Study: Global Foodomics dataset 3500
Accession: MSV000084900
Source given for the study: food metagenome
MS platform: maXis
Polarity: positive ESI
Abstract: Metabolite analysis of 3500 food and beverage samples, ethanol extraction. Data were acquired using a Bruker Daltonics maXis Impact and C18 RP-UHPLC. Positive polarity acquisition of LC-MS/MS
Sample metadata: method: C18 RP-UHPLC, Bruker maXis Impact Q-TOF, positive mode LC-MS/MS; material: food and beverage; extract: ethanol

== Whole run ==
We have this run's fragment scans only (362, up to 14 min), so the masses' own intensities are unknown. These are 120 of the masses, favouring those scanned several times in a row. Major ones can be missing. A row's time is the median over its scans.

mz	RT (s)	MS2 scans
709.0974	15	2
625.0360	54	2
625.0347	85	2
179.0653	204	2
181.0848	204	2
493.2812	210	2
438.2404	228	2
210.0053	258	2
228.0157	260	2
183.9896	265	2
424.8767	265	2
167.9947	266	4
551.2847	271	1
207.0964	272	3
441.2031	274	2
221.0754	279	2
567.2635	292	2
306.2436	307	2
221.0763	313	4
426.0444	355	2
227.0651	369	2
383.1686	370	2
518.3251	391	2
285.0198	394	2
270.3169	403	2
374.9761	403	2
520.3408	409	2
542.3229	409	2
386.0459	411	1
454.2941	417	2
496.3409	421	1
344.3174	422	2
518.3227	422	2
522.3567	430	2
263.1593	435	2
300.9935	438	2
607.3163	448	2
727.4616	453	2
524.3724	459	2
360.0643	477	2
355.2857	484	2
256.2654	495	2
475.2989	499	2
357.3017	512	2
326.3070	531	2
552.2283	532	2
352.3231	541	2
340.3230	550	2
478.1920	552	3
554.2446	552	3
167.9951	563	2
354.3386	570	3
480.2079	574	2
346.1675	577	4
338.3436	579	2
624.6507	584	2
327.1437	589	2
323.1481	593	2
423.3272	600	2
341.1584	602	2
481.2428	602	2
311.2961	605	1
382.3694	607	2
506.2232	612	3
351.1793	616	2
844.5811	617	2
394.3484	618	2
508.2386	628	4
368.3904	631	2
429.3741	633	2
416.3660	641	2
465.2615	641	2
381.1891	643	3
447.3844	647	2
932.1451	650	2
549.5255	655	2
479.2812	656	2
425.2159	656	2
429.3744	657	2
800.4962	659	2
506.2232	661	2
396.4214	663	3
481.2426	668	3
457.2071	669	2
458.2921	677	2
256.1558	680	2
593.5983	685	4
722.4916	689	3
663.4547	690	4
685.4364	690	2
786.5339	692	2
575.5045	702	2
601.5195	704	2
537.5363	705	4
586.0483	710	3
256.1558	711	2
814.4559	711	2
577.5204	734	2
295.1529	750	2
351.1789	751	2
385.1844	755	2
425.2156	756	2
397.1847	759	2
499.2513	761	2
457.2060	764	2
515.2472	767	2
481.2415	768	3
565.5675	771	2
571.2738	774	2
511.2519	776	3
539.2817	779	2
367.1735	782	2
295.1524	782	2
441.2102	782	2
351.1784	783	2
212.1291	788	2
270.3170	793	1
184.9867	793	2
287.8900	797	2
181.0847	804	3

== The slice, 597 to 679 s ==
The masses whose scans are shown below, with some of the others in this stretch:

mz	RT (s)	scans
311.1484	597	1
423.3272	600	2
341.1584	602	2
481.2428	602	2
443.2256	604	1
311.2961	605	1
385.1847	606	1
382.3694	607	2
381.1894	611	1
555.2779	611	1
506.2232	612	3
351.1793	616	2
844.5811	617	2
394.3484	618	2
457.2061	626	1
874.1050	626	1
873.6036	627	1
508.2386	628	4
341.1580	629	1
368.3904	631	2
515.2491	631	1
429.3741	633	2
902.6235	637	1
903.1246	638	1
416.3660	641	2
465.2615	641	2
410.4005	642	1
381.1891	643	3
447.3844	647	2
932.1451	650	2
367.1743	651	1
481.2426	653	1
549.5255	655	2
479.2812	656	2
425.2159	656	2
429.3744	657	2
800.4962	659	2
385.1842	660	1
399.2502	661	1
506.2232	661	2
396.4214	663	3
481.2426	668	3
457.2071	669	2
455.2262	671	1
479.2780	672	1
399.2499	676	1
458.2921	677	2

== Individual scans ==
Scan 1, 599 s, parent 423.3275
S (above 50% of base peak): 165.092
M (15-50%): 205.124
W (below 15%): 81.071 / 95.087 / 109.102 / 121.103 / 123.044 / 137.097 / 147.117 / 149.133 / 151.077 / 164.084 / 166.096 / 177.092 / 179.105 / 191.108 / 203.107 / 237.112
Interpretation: Tentative composition C29H43O2+. Estimated probability 0.69.
Chance of each structure: Vatiquinone, CC(C)=CCCC(C)=CCCC(C)=CCCC(C)(O)CCC1=C(C)C(=O)C(C)=C(C)C1=O as [M+H-H2O]+, p=0.07 | CC(C=CC1C(C)CCCC1(C)C)=CC=CC1(C)CCc2c(C)c(O)c(C)c(C)c2O1 as [M+H]+, p=0.06 | CC(C)=CCCC(C)=CCCC(C)=CC=CC1(C)CCc2c(C)c(O)c(C)c(C)c2O1 as [M+H]+ (in silico), p=0.04 | other, p=0.83
Assigned peaks: 205.124 C13H17O2+ | 191.108 C12H15O2+ | 177.092 C11H13O2+ | 165.092 C10H13O2+ | 151.077 C9H11O2+ | 149.133 C11H17+ | 147.117 C11H15+ | 137.097 C9H13O+ | 121.103 C9H13+ | 109.102 C8H13+ | 95.087 C7H11+ | 81.071 C6H9+

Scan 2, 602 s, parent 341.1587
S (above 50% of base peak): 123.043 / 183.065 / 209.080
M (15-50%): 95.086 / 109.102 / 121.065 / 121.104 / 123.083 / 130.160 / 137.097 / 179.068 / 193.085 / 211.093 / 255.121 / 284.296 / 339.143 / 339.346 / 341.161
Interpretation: Tentative composition C15H26NaO7+. Another ion of the same compound would help confirm this. Estimated probability 0.72.
Assigned peaks: 341.161 precursor | 193.085 C9H14NaO3+ | 183.065 C7H12NaO4+ | 137.097 C9H13O+ | 109.102 C8H13+ | 95.086 C7H11+

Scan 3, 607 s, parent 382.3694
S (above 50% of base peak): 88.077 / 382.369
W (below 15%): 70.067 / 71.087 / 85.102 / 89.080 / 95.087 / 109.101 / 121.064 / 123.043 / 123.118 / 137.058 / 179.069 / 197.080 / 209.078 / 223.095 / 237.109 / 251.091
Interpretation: Tentative composition C24H48NO2+. This scan alone may not settle the call. Estimated probability 0.77.
Assigned peaks: 382.369 precursor | 95.087 C7H11+ | 88.077 C4H10NO+ | 85.102 C6H13+ | 70.067 C4H8N+

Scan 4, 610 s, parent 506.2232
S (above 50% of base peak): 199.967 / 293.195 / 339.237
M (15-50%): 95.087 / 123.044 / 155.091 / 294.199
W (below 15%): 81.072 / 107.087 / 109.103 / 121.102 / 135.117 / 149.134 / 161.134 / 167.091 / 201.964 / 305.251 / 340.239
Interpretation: Low-mass fragments fit 161.134 C12H17+, 149.134 C11H17+, 121.102 C9H13+, 109.103 C8H13+, 107.087 C8H11+, 95.087 C7H11+.

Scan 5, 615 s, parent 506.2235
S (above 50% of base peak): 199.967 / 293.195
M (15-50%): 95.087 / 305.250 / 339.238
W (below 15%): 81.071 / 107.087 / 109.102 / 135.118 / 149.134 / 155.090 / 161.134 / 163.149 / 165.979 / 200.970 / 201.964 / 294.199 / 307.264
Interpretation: Low-mass fragments fit 161.134 C12H17+, 149.134 C11H17+, 135.118 C10H15+, 109.102 C8H13+, 107.087 C8H11+, 95.087 C7H11+, 81.071 C6H9+. Candidate ion formulas, none certain: C26H36NO7S+ 0.09.

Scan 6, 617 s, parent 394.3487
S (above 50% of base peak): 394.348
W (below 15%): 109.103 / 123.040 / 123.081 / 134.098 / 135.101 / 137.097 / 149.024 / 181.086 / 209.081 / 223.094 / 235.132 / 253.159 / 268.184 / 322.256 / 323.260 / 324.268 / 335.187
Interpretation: Tentatively DODPA, CC(C)(C)CC(C)(C)c1ccc(Nc2ccc(C(C)(C)CC(C)(C)C)cc2)cc1 (C28H43N, [M+H]+). Estimated probability 0.66. Likely class: Benzene and substituted derivatives.
Chance of each structure for C28H43N [M+H]+: DODPA, CC(C)(C)CC(C)(C)c1ccc(Nc2ccc(C(C)(C)CC(C)(C)C)cc2)cc1, p=0.66 | CCCCCC(C)(C)c1ccc(Nc2ccc(C(C)(C)CCCCC)cc2)cc1, p=0.05 | other, p=0.29
Assigned peaks: 394.348 precursor | 322.256 C23H32N+ loss of C5H12 | 134.098 C9H12N+ | 109.103 C8H13+

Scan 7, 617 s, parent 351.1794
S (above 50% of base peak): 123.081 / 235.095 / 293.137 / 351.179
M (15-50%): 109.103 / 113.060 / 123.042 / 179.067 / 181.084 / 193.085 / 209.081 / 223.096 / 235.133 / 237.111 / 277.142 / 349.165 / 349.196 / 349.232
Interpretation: Not annotated.

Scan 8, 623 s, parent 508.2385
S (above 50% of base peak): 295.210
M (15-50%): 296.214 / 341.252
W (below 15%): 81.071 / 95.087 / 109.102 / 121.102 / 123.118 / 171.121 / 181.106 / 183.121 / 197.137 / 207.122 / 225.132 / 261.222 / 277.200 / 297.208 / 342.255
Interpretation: Low-mass fragments fit 109.102 C8H13+, 95.087 C7H11+.

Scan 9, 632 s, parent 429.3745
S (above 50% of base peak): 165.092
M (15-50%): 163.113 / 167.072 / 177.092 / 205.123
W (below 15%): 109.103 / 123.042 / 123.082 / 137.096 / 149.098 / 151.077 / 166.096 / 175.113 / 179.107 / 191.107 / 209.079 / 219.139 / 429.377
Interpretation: Tentative composition C29H49O2+. Estimated probability 0.58.
Assigned peaks: 429.377 precursor | 219.139 C14H19O2+ | 205.123 C13H17O2+ | 191.107 C12H15O2+ | 177.092 C11H13O2+ | 175.113 C12H15O+ | 165.092 C10H13O2+ | 163.113 C11H15O+ | 151.077 C9H11O2+ | 149.098 C10H13O+ | 137.096 C9H13O+ | 109.103 C8H13+

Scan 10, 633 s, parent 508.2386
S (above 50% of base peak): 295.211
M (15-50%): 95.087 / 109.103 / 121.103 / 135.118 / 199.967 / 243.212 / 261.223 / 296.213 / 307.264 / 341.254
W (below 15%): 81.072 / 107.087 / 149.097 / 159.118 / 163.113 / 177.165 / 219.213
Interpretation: Low-mass fragments fit 159.118 C12H15+, 135.118 C10H15+, 121.103 C9H13+, 109.103 C8H13+, 107.087 C8H11+, 95.087 C7H11+, 81.072 C6H9+. Candidate ion formulas, none certain: C26H38NO7S+ 0.31.

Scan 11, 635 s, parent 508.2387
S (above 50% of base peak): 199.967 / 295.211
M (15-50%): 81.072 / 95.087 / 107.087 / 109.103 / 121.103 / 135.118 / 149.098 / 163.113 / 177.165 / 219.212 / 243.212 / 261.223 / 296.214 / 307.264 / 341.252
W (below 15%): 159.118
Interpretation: Low-mass fragments fit 159.118 C12H15+, 135.118 C10H15+, 121.103 C9H13+, 109.103 C8H13+, 107.087 C8H11+, 95.087 C7H11+, 81.072 C6H9+. Candidate ion formulas, none certain: C26H38NO7S+ 0.24.

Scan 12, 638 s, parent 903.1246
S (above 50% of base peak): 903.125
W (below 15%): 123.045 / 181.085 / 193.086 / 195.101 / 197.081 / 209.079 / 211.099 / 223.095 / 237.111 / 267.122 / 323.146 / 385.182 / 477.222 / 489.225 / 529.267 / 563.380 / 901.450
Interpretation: No annotation.

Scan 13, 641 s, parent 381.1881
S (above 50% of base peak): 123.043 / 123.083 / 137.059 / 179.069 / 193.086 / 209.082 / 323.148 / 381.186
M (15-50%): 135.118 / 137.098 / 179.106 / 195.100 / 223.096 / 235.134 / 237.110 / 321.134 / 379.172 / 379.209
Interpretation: Low-mass fragments fit 137.098 C9H13O+, 135.118 C10H15+.

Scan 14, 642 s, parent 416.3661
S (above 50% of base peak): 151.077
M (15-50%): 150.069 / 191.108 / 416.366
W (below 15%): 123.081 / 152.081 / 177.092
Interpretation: Candidate ion formulas, none certain: C26H46N3O+ 0.15; C24H51NO2P+ 0.09.

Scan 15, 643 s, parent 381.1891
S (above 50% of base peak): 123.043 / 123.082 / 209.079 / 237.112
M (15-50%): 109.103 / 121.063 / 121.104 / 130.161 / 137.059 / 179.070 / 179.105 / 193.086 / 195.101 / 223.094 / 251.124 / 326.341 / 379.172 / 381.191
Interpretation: Tentative composition C20H29O7+. This spectrum alone may not be enough to confirm it.

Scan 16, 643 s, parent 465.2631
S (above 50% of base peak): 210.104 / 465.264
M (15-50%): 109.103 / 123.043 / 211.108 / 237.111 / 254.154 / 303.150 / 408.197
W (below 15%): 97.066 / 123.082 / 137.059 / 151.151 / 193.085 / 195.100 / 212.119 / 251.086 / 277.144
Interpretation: Low-mass fragments fit 109.103 C8H13+.

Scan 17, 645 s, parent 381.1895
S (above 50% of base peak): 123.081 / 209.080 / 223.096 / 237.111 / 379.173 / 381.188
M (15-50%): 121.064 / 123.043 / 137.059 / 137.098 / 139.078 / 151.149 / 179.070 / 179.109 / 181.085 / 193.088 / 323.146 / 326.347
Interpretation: Low-mass fragments fit 137.098 C9H13O+.

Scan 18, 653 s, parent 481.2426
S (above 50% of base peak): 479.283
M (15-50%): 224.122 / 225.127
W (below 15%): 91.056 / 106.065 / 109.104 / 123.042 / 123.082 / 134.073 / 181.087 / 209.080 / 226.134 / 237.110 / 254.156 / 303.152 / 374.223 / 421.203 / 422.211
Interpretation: Tentative composition C23H38NaO9+. Some main peaks are unassigned, so the spectrum may be mixed.

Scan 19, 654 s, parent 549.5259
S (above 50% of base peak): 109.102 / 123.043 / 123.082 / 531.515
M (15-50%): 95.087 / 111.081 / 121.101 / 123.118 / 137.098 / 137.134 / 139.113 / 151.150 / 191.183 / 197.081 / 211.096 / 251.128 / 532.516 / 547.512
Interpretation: Low-mass fragments fit 151.150 C11H19+, 137.134 C10H17+, 137.098 C9H13O+, 123.118 C9H15+, 109.102 C8H13+, 95.087 C7H11+.

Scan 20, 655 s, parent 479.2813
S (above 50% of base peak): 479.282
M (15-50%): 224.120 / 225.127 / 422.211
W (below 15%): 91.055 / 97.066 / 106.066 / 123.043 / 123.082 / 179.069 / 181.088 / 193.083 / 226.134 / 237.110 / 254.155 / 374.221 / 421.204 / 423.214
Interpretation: Low-mass fragments fit 106.066 C7H8N+, 91.055 C7H7+. Possible markers: 91.055 (benzyl or tropylium).

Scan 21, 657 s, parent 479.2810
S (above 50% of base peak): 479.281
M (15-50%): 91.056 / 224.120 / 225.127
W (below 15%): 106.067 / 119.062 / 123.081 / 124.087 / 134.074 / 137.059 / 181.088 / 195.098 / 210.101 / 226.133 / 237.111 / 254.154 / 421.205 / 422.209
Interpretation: Low-mass fragments fit 106.067 C7H8N+, 91.056 C7H7+. Possible markers: 91.056 (benzyl or tropylium).

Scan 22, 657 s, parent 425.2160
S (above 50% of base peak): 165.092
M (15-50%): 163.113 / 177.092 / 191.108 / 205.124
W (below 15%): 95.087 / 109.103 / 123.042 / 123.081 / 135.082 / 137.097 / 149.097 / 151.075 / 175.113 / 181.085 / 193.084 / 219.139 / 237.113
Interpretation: Likely formula C20H34O8 ([M+Na]+, ion C20H34NaO8+). This scan alone may not settle the call. Estimated probability 0.83.
Assigned peaks: 219.139 C14H19O2+ | 205.124 C13H17O2+ | 191.108 C12H15O2+ | 181.085 C8H14NaO3+ | 177.092 C11H13O2+ | 175.113 C12H15O+ | 165.092 C10H13O2+ | 163.113 C11H15O+ | 151.075 C7H12NaO2+ | 149.097 C10H13O+ | 137.097 C9H13O+ | 135.082 C9H11O+ | 95.087 C7H11+

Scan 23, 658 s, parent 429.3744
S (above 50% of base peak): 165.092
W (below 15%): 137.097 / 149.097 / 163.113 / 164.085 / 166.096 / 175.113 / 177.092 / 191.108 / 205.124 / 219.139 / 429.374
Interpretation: Likely formula C29H48O2 ([M+H]+, ion C29H49O2+). Estimated probability 0.74. Likely class: Prenol lipids.
Assigned peaks: 429.374 precursor | 219.139 C14H19O2+ | 205.124 C13H17O2+ | 191.108 C12H15O2+ | 177.092 C11H13O2+ | 175.113 C12H15O+ | 165.092 C10H13O2+ | 164.085 C10H12O2+• | 163.113 C11H15O+ | 149.097 C10H13O+ | 137.097 C9H13O+

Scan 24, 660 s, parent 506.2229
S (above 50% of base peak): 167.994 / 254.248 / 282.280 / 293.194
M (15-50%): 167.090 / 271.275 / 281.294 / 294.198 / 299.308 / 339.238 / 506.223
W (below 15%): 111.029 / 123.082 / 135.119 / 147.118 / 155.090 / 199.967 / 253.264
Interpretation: Low-mass fragments fit 135.119 C10H15+.

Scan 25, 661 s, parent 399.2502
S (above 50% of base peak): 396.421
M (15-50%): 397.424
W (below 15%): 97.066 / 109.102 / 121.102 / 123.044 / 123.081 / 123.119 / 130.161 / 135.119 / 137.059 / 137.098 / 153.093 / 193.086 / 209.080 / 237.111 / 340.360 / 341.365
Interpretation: Low-mass fragments fit 130.161 C8H20N+, 109.102 C8H13+.

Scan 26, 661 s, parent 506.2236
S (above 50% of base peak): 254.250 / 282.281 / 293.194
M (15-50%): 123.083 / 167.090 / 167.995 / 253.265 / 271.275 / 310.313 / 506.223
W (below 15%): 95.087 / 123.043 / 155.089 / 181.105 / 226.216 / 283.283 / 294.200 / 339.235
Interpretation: Low-mass fragments fit 95.087 C7H11+.

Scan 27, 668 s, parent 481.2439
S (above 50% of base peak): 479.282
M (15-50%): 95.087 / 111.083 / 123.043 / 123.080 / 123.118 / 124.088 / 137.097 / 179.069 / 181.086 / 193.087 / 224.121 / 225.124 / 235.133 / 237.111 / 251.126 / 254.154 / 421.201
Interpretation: Low-mass fragments fit 124.088 C6H10N3+, 123.118 C9H15+, 95.087 C7H11+.

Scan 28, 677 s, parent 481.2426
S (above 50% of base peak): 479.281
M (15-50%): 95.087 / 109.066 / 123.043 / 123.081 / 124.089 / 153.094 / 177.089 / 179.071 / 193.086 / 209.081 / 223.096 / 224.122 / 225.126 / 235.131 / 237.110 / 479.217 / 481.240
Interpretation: Low-mass fragments fit 95.087 C7H11+.

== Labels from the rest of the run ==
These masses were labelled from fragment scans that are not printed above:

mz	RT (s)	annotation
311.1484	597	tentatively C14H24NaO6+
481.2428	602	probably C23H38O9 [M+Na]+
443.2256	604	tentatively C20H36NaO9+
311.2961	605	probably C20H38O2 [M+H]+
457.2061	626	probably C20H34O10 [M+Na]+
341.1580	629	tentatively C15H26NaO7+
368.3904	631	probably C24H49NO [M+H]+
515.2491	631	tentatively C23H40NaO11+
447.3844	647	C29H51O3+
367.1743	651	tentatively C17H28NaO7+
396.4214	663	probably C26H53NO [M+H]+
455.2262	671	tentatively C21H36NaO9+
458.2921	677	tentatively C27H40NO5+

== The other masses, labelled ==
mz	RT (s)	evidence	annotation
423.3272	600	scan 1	tentatively C29H43O2+
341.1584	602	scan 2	tentatively C15H26NaO7+
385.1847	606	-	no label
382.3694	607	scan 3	tentatively C24H48NO2+
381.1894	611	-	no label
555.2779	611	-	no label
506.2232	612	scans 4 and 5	no label
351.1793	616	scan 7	no label
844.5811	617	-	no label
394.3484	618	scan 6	tentatively DODPA, C28H43N [M+H]+, usually a lab contaminant
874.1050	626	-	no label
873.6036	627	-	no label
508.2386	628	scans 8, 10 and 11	no label
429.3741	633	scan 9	tentatively C29H49O2+
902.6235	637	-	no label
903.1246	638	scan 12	no label
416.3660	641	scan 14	no label
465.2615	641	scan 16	no label
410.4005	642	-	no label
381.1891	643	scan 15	tentatively C20H29O7+
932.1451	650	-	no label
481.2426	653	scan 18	tentatively C23H38NaO9+ (the spectrum may be mixed)
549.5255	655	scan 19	no label
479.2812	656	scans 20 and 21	no label
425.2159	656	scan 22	probably C20H34O8 [M+Na]+
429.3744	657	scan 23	probably C29H48O2 [M+H]+
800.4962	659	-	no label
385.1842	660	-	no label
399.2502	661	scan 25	no label
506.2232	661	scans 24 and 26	no label
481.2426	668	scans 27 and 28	no label
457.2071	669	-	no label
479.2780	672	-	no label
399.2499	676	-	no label